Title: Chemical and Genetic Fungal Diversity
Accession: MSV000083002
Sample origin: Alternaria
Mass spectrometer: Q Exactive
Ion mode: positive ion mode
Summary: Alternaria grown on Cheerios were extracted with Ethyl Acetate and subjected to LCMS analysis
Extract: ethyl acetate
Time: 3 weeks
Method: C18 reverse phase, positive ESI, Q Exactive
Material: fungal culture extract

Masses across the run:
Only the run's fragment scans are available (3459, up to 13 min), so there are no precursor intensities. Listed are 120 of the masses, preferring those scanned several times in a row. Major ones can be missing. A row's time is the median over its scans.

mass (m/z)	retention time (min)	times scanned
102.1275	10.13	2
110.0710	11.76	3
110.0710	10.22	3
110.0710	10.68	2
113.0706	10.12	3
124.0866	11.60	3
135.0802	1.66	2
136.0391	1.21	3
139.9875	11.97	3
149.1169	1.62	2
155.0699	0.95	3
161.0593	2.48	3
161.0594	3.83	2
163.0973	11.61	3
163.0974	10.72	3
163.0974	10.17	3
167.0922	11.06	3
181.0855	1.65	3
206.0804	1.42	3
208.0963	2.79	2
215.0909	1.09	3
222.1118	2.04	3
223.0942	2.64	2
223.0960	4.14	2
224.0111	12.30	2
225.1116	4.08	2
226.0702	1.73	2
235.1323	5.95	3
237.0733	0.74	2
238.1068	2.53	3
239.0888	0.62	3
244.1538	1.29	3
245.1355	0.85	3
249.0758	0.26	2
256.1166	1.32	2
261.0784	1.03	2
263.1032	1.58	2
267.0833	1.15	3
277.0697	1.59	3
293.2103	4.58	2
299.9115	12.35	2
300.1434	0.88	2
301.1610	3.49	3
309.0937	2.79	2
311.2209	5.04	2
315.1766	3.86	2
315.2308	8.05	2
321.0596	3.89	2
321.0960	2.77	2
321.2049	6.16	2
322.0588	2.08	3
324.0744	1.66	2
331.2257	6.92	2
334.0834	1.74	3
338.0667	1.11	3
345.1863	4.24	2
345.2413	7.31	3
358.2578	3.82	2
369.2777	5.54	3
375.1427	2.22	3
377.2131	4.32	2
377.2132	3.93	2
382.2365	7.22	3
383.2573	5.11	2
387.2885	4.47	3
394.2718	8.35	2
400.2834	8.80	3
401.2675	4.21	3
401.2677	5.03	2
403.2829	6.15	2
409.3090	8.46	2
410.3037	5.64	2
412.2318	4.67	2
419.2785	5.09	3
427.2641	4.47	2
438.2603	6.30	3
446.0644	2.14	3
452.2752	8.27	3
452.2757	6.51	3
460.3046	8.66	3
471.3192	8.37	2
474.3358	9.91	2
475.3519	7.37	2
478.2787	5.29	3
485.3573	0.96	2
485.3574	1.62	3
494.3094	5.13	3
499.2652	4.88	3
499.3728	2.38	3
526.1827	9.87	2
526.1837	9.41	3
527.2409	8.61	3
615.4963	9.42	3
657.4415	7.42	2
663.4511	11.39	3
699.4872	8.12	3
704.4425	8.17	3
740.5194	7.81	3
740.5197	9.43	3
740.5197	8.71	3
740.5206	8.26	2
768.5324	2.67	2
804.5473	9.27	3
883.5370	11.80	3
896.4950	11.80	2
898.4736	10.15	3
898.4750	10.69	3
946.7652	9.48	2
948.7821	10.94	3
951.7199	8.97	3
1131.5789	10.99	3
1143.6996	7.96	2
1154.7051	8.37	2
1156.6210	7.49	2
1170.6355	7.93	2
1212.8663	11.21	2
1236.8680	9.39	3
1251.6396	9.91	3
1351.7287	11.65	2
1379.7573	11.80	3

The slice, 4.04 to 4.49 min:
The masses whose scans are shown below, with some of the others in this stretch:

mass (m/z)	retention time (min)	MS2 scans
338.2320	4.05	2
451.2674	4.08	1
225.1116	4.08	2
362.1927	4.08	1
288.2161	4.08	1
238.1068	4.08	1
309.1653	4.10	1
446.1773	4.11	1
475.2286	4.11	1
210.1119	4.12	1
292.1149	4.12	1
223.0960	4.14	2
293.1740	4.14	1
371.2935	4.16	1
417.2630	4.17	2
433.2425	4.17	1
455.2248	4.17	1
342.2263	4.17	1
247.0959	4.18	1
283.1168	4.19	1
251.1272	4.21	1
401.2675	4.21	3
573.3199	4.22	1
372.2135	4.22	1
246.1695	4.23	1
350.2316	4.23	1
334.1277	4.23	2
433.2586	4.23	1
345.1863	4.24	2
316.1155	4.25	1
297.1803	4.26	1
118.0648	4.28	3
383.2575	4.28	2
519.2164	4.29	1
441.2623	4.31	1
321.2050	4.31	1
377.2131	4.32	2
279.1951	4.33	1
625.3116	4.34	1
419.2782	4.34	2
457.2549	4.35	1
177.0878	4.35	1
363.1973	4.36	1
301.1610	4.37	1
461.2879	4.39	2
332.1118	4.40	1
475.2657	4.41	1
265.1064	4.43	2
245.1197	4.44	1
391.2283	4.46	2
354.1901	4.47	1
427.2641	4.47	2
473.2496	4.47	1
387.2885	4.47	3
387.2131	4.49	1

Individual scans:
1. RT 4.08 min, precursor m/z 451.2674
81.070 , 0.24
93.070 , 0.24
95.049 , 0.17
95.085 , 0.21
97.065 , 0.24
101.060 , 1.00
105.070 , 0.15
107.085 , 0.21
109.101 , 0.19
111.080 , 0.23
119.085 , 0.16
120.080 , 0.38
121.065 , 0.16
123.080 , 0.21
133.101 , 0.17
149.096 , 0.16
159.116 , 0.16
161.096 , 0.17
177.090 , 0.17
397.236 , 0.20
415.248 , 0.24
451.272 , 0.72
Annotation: Mass differences fit 2 H2O to 415.248, 3 H2O to 397.236. By mass alone: 159.116 C12H15+, 149.096 C10H13O+, 133.101 C10H13+, 123.080 C8H11O+, 121.065 C8H9O+, 120.080 C8H10N+, 119.085 C9H11+, 111.080 C7H11O+, 109.101 C8H13+, 107.085 C8H11+, 105.070 C8H9+, 101.060 C5H9O2+, 97.065 C6H9O+, 95.085 C7H11+, 95.049 C6H7O+, 93.070 C7H9+, 81.070 C6H9+.

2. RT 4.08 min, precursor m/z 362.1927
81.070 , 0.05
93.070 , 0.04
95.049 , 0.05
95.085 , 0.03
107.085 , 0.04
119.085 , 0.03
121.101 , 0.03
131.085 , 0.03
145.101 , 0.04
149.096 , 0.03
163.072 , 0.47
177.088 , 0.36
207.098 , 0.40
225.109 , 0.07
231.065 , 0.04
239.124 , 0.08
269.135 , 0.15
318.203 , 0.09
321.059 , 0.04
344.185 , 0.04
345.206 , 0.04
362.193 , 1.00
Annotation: Tentative composition C18H29NNaO5+. Another ion of the same compound would help confirm this.
Fragment ions: 81.070 = C6H9+ | 93.070 = C7H9+ | 95.049 = C6H7O+ | 95.085 = C7H11+ | 107.085 = C8H11+ | 119.085 = C9H11+ | 121.101 = C9H13+ | 131.085 = C10H11+ | 145.101 = C11H13+ | 149.096 = C10H13O+ | 163.072 = C8H12NaO2+ (loss of C10H17NO3) | 177.088 = C9H14NaO2+ (loss of C9H15NO3) | 207.098 = C10H16NaO3+ (loss of C8H13NO2) | 225.109 = C10H18NaO4+ (loss of C8H11NO) | 239.124 = C11H20NaO4+ (loss of C7H9NO) | 269.135 = C12H22NaO5+ (loss of C6H7N) | 318.203 = C17H29NNaO3+ (loss of CO2) | 362.193 = C18H29NNaO5+ (precursor)

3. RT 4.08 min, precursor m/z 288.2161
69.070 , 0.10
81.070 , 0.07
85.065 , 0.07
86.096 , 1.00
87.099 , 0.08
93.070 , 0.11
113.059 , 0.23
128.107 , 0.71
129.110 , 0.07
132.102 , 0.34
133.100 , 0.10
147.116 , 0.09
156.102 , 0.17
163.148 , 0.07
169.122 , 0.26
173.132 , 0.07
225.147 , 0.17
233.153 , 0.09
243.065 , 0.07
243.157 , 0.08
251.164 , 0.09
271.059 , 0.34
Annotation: Tentative composition C15H30NO4+.
Fragment ions: 69.070 = C5H9+ | 81.070 = C6H9+ | 85.065 = C5H9O+ | 86.096 = C5H12N+ | 93.070 = C7H9+ | 113.059 = C6H9O2+ (loss of C9H21NO2) | 128.107 = C7H14NO+ (loss of C8H16O3) | 132.102 = C6H14NO2+ (loss of C9H16O2) | 133.100 = C10H13+ | 147.116 = C11H15+ | 156.102 = C8H14NO2+ (loss of C7H16O2) | 163.148 = C12H19+ | 169.122 = C10H17O2+ (loss of C5H13NO2) | 173.132 = C13H17+ | 225.147 = C13H21O3+

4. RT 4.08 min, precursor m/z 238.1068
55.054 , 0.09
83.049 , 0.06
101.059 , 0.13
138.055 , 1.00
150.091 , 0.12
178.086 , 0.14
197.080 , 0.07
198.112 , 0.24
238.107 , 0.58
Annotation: Ion C12H16NO4+, likely [M]+ of C12H16NO4; structure open.
Possible structures for C12H16NO4 [M]+ (probability): COC(=O)c1ccc[n+](CCCCC(=O)O)c1 (in silico): 0.12 | none of these: 0.88
Fragment ions: 55.054 = C4H7+ (loss of C8H9NO4) | 83.049 = C5H7O+ (loss of C7H9NO3) | 101.059 = C5H9O2+ (loss of C7H7NO2) | 138.055 = C7H8NO2+ (loss of C5H8O2) | 150.091 = C9H12NO+ (loss of C3H4O3) | 178.086 = C10H12NO2+ (loss of C2H4O2) | 197.080 = C10H13O4+ (loss of C2H3N) | 238.107 = C12H16NO4+ (precursor)

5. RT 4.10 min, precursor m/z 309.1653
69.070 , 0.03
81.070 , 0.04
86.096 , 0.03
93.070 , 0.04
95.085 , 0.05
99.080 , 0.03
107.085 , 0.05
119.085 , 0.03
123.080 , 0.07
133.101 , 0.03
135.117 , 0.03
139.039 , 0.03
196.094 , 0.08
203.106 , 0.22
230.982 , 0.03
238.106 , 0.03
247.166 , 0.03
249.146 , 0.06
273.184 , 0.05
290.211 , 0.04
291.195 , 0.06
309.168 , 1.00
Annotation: By mass alone: 135.117 C10H15+, 133.101 C10H13+, 123.080 C8H11O+, 119.085 C9H11+, 107.085 C8H11+, 99.080 C6H11O+, 95.085 C7H11+, 93.070 C7H9+, 86.096 C5H12N+, 81.070 C6H9+, 69.070 C5H9+.

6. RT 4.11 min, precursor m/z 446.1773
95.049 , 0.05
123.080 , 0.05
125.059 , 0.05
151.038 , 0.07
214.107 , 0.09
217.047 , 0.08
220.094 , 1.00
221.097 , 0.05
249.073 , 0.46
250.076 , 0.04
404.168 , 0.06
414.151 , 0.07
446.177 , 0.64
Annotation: By mass alone: 123.080 C8H11O+. Ranked ion formulas (unconfirmed): C21H29NNaO8+ 0.19.

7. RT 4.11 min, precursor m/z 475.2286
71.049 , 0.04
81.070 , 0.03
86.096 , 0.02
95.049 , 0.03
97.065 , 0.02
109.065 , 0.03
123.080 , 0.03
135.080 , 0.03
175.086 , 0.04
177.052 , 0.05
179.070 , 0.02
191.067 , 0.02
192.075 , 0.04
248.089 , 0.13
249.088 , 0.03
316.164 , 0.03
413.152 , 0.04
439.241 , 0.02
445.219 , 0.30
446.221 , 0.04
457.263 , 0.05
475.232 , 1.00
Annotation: Mass differences fit CH2O to 445.219. By mass alone: 135.080 C9H11O+, 123.080 C8H11O+, 109.065 C7H9O+, 97.065 C6H9O+, 95.049 C6H7O+, 86.096 C5H12N+, 81.070 C6H9+, 71.049 C4H7O+.

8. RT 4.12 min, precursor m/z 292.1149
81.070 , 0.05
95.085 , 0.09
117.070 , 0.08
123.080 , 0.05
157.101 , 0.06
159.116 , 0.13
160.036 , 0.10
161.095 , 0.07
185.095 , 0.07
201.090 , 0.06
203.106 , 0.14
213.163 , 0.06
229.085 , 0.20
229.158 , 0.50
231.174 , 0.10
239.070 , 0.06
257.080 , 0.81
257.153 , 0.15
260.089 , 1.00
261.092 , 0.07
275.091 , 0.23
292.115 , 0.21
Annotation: Ion C13H19NNaO5+, likely [M+Na]+ of C13H19NO5; structure open.

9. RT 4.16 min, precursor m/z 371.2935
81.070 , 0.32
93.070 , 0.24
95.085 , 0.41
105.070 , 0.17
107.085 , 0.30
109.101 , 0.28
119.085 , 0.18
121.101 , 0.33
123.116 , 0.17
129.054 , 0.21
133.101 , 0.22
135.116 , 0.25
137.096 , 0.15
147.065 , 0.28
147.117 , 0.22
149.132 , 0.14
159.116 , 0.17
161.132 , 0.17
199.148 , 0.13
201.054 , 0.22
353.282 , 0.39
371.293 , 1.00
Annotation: Mass differences fit H2O to 353.282. By mass alone: 161.132 C12H17+, 159.116 C12H15+, 149.132 C11H17+, 147.117 C11H15+, 147.065 C6H11O4+, 137.096 C9H13O+, 135.116 C10H15+, 133.101 C10H13+, 129.054 C6H9O3+, 123.116 C9H15+, 121.101 C9H13+, 119.085 C9H11+, 109.101 C8H13+, 107.085 C8H11+, 105.070 C8H9+, 95.085 C7H11+, 93.070 C7H9+, 81.070 C6H9+.

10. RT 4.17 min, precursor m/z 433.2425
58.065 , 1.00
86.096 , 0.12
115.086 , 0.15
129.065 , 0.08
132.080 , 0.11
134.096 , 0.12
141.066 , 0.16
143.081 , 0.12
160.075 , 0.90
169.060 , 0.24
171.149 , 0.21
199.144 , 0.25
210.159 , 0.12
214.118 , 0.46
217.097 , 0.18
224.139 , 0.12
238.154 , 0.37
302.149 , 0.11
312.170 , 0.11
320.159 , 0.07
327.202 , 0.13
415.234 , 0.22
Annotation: [M+H]+ of C22H32N4O5; a weak lead is CC(C)CC1NC(=O)C(C)N(C)C(=O)CNC(=O)C(C(O)c2ccccc2)N(C)C1=O or something close to it.
Fragment ions: 58.065 = C3H8N+ | 86.096 = C5H12N+ | 115.086 = C5H11N2O+ | 129.065 = C5H9N2O2+ | 132.080 = C9H10N+ | 134.096 = C9H12N+ | 141.066 = C6H9N2O2+ | 143.081 = C6H11N2O2+ | 160.075 = C10H10NO+ | 169.060 = C7H9N2O3+ | 171.149 = C9H19N2O+ | 199.144 = C10H19N2O2+ | 210.159 = C11H20N3O+ | 214.118 = C9H16N3O3+ | 217.097 = C12H13N2O2+ | 224.139 = C11H18N3O2+ | 238.154 = C12H20N3O2+ (loss of C10H13NO3) | 302.149 = C16H20N3O3+ (loss of C6H13NO2) | 312.170 = C18H22N3O2+ (loss of C4H11NO3) | 320.159 = C16H22N3O4+ (loss of C6H11NO) | 327.202 = C15H27N4O4+ (loss of C7H6O) | 415.234 = C22H31N4O4+ (loss of H2O)

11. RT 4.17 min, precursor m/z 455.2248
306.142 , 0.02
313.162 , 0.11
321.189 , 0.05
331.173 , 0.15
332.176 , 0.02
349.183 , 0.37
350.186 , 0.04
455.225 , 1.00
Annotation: Elutes with scan 10, and the two masses fit one molecule, C22H32N4O5, as [M+H]+ there and [M+Na]+ here. [M+Na]+ of C22H32N4O5; a weak lead is CC(C)CC1NC(=O)C(C)N(C)C(=O)CNC(=O)C(C(O)c2ccccc2)N(C)C1=O or something close to it.
Fragment ions: 306.142 = C13H21N3NaO4+ (loss of C9H11NO) | 313.162 = C15H22N4NaO2+ (loss of C7H10O3) | 321.189 = C14H26N4NaO3+ (loss of C8H6O2) | 331.173 = C15H24N4NaO3+ (loss of C7H8O2) | 349.183 = C15H26N4NaO4+ (loss of C7H6O) | 455.225 = C22H32N4NaO5+ (precursor)

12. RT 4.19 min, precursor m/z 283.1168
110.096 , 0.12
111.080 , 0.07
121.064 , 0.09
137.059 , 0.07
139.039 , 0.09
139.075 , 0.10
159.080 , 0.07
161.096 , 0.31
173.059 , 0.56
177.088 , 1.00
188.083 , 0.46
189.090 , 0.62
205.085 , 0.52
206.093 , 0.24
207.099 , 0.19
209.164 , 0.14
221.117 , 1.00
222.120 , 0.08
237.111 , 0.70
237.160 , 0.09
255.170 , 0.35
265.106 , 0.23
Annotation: Ion C14H19O6+, likely [M+H]+ of C14H18O6; structure open.
Fragment ions: 111.080 = C7H11O+ (loss of C7H8O5) | 121.064 = C8H9O+ (loss of C6H10O5) | 137.059 = C8H9O2+ (loss of C6H10O4) | 139.039 = C7H7O3+ (loss of C7H12O3) | 139.075 = C8H11O2+ (loss of C6H8O4) | 159.080 = C11H11O+ (loss of C3H8O5) | 161.096 = C11H13O+ (loss of C3H6O5) | 173.059 = C11H9O2+ | 188.083 = C12H12O2+• | 189.090 = C12H13O2+ (loss of C2H6O4) | 205.085 = C12H13O3+ (loss of C2H6O3) | 206.093 = C12H14O3+• | 221.117 = C13H17O3+ (loss of CH2O3) | 237.111 = C13H17O4+ (loss of CH2O2) | 265.106 = C14H17O5+ (loss of H2O)

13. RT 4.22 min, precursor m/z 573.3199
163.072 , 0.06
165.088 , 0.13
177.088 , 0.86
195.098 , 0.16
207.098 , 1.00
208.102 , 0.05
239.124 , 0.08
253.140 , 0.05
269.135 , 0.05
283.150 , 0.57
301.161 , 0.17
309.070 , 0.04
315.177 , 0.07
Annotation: Tentative composition C36H45O6+. Another ion of the same compound would help confirm this. Much of the strong signal is not assigned to this ion.

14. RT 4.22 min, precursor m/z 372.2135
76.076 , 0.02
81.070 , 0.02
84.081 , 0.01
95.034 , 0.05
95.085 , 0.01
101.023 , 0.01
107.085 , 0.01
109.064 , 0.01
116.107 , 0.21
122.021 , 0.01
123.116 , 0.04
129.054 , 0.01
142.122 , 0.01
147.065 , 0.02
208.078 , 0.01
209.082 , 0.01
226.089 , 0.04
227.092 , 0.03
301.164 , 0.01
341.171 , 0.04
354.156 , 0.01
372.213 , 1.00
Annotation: Ion C20H31NNaO4+, likely [M+Na]+ of C20H31NO4; structure open.
Fragment ions: 76.076 = C3H10NO+ | 81.070 = C6H9+ | 84.081 = C5H10N+ | 95.034 = C2H7O4+ | 95.085 = C7H11+ | 101.023 = C4H5O3+ | 107.085 = C8H11+ | 109.064 = C7H9O+ | 116.107 = C6H14NO+ | 122.021 = C4H5NNaO2+ | 123.116 = C9H15+ | 129.054 = C6H9O3+ | 142.122 = C8H16NO+ | 147.065 = C6H11O4+ | 227.092 = C12H14NNaO2+• | 341.171 = C19H26NaO4+ (loss of CH5N) | 372.213 = C20H31NNaO4+ (precursor)

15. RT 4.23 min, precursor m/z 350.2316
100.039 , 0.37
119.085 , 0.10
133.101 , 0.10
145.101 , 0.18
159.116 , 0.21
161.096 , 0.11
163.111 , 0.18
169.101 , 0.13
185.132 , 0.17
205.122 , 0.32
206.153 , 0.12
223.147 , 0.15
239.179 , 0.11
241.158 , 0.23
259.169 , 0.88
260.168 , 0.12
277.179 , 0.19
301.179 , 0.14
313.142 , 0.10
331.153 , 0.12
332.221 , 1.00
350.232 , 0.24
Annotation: Elutes with scan 14, and together they fit one molecule, C20H31NO4, as [M+Na]+ there and [M+H]+ here. So this ion is probably C20H32NO4+.
Fragment ions: 100.039 = C4H6NO2+ | 119.085 = C9H11+ | 133.101 = C10H13+ | 145.101 = C11H13+ | 159.116 = C12H15+ (loss of C8H17NO4) | 161.096 = C11H13O+ (loss of C9H19NO3) | 163.111 = C11H15O+ (loss of C9H17NO3) | 169.101 = C13H13+ | 185.132 = C14H17+ (loss of C6H15NO4) | 205.122 = C13H17O2+ (loss of C7H15NO2) | 206.153 = C13H20NO+ (loss of C7H12O3) | 223.147 = C17H19+ | 239.179 = C18H23+ | 241.158 = C17H21O+ | 259.169 = C17H23O2+ (loss of C3H9NO2) | 277.179 = C17H25O3+ (loss of C3H7NO) | 301.179 = C19H25O3+ | 332.221 = C20H30NO3+ (loss of H2O) | 350.232 = C20H32NO4+ (precursor)

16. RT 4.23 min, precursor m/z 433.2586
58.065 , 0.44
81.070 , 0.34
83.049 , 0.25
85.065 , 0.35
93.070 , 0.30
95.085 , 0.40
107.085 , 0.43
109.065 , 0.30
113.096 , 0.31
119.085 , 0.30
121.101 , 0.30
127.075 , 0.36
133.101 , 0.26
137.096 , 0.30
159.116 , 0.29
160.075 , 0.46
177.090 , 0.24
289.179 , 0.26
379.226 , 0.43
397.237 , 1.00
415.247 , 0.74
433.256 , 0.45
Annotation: Mass differences fit 2 H2O to 397.237. By mass alone: 159.116 C12H15+, 137.096 C9H13O+, 133.101 C10H13+, 127.075 C7H11O2+, 121.101 C9H13+, 119.085 C9H11+, 113.096 C7H13O+, 109.065 C7H9O+, 107.085 C8H11+, 95.085 C7H11+, 93.070 C7H9+, 85.065 C5H9O+, 83.049 C5H7O+, 81.070 C6H9+, 58.065 C3H8N+.

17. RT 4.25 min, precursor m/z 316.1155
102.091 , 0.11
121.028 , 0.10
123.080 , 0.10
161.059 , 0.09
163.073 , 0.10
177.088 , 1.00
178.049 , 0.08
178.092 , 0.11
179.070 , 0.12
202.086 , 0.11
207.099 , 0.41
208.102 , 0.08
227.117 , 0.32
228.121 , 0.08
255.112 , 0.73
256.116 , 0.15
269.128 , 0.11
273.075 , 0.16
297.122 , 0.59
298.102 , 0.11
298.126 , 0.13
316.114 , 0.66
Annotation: Reads as calcium adduct ion (CaC11H22N3O5+).

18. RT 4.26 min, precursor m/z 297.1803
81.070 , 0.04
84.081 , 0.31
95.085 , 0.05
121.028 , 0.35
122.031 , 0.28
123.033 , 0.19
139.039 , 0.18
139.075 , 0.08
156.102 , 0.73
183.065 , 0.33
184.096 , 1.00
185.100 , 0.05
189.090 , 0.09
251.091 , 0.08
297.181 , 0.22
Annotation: Tentative composition C15H25N2O4+. This spectrum alone may not be enough to confirm it.
Fragment ions: 81.070 = C6H9+ | 84.081 = C5H10N+ | 95.085 = C7H11+ | 121.028 = C7H5O2+ (loss of C8H20N2O2) | 139.039 = C7H7O3+ (loss of C8H18N2O) | 139.075 = C8H11O2+ (loss of C7H14N2O2) | 156.102 = C8H14NO2+ (loss of C7H11NO2) | 183.065 = C9H11O4+ (loss of C6H14N2) | 184.096 = C9H14NO3+ (loss of C6H11NO) | 189.090 = C12H13O2+ | 297.181 = C15H25N2O4+ (precursor)

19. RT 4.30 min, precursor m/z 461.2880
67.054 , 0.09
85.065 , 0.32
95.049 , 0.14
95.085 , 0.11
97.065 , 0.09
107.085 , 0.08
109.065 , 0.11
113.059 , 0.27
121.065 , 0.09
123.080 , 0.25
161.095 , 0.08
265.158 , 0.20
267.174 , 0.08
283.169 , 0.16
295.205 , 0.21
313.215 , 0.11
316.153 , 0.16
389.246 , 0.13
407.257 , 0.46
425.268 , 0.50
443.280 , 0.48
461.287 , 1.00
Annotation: Ion C27H41O6+, likely [M+H]+ of C27H40O6; structure open.
Fragment ions: 67.054 = C5H7+ | 85.065 = C5H9O+ | 95.049 = C6H7O+ | 95.085 = C7H11+ | 97.065 = C6H9O+ | 107.085 = C8H11+ | 109.065 = C7H9O+ | 113.059 = C6H9O2+ | 121.065 = C8H9O+ | 123.080 = C8H11O+ | 161.095 = C11H13O+ | 267.174 = C19H23O+ (loss of C8H18O5) | 283.169 = C19H23O2+ (loss of C8H18O4) | 295.205 = C21H27O+ (loss of C6H14O5) | 313.215 = C21H29O2+ (loss of C6H12O4) | 389.246 = C27H33O2+ | 407.257 = C27H35O3+ (loss of 3 H2O) | 425.268 = C27H37O4+ (loss of 2 H2O) | 461.287 = C27H41O6+ (precursor)

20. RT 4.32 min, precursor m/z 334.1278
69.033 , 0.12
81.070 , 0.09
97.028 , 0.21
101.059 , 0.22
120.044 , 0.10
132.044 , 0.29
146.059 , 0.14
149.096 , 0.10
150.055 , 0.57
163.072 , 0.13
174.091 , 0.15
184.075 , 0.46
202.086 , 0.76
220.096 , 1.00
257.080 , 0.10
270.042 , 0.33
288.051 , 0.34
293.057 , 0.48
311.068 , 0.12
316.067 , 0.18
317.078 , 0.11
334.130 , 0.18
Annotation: Mass differences fit C5H8O4 to 202.086. Ranked ion formulas (unconfirmed): C17H20NO6+ 0.50. Assuming C17H20NO6+: peaks explained: 257.080 C15H13O4+, 220.096 C12H14NO3+, 202.086 C12H12NO2+, 184.075 C12H10NO+, 174.091 C11H12NO+, 150.055 C8H8NO2+, 149.096 C10H13O+, 146.059 C9H8NO+, 132.044 C8H6NO+, 120.044 C7H6NO+, 101.059 C5H9O2+, 97.028 C5H5O2+, 81.070 C6H9+, 69.033 C4H5O+.

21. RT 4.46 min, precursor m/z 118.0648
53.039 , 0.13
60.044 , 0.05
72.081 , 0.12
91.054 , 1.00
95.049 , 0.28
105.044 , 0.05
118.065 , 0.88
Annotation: Composition C8H8N+; not identified further.
Fragment ions: 53.039 = C4H5+ (loss of C4H3N) | 91.054 = C7H7+ (loss of HCN) | 118.065 = C8H8N+ (precursor)

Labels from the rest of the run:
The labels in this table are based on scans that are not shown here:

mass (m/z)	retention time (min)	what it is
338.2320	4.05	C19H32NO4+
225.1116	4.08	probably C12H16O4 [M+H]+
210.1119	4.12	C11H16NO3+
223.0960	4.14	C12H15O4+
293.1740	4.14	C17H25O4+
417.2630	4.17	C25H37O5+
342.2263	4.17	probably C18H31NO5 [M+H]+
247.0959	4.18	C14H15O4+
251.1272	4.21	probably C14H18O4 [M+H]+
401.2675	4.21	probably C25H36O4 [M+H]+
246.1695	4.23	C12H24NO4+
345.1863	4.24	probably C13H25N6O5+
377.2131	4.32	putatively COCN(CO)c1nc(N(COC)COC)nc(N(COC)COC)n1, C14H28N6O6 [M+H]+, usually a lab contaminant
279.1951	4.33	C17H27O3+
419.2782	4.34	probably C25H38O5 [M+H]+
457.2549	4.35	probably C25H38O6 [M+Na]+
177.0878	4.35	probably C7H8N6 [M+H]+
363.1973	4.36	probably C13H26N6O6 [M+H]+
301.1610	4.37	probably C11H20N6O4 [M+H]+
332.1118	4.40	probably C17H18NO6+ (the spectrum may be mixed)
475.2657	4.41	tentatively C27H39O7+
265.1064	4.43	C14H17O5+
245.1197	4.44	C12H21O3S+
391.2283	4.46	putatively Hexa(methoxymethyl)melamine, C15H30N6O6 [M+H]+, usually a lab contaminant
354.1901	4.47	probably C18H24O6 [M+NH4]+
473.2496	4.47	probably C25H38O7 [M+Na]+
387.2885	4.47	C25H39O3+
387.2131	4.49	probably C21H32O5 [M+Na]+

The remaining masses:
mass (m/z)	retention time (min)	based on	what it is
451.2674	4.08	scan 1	unassigned
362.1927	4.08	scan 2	tentatively C18H29NNaO5+
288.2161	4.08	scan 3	tentatively C15H30NO4+
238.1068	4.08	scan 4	probably C12H16NO4 [M]+
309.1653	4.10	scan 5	unassigned
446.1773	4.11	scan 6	unassigned
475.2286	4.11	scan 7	unassigned
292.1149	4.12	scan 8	probably C13H19NO5 [M+Na]+
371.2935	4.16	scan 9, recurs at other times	unassigned (perhaps background, or a peak's tail)
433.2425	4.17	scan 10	tentatively CC(C)CC1NC(=O)C(C)N(C)C(=O)CNC(=O)C(C(O)c2ccccc2)N(C)C1=O or an isomer, C22H32N4O5 [M+H]+
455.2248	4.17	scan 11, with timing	probably [M+Na]+ of the molecule that gives 433.2425 (C22H32N4O5)
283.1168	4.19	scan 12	probably C14H18O6 [M+H]+
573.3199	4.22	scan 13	tentatively C36H45O6+ (the spectrum may be mixed)
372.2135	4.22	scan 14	probably C20H31NO4 [M+Na]+
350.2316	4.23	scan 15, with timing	probably [M+H]+ of the molecule that gives 372.2135 (C20H31NO4)
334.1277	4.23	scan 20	unassigned
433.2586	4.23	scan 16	unassigned
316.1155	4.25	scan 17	probably a calcium adduct ion
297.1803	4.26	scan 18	tentatively C15H25N2O4+
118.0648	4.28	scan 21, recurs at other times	C8H8N+ (perhaps background, or a peak's tail)
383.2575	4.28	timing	probably [M+H-H2O]+ of the molecule that gives 401.2675 (C25H36O4)
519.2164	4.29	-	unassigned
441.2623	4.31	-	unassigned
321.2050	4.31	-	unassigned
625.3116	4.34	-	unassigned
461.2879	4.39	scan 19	probably C27H40O6 [M+H]+
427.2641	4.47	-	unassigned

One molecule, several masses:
- At 4.17 min, 2 masses probably come from one molecule, tentatively CC(C)CC1NC(=O)C(C)N(C)C(=O)CNC(=O)C(C(O)c2ccccc2)N(C)C1=O or an isomer (C22H32N4O5): 433.2425 [M+H]+ and 455.2248 [M+Na]+.
- At 4.21 min, 2 masses probably come from one molecule, C25H36O4: 401.2675 [M+H]+ and 383.2575 [M+H-H2O]+.
- At 4.22 min, 2 masses probably come from one molecule, C20H31NO4: 372.2135 [M+Na]+ and 350.2316 [M+H]+.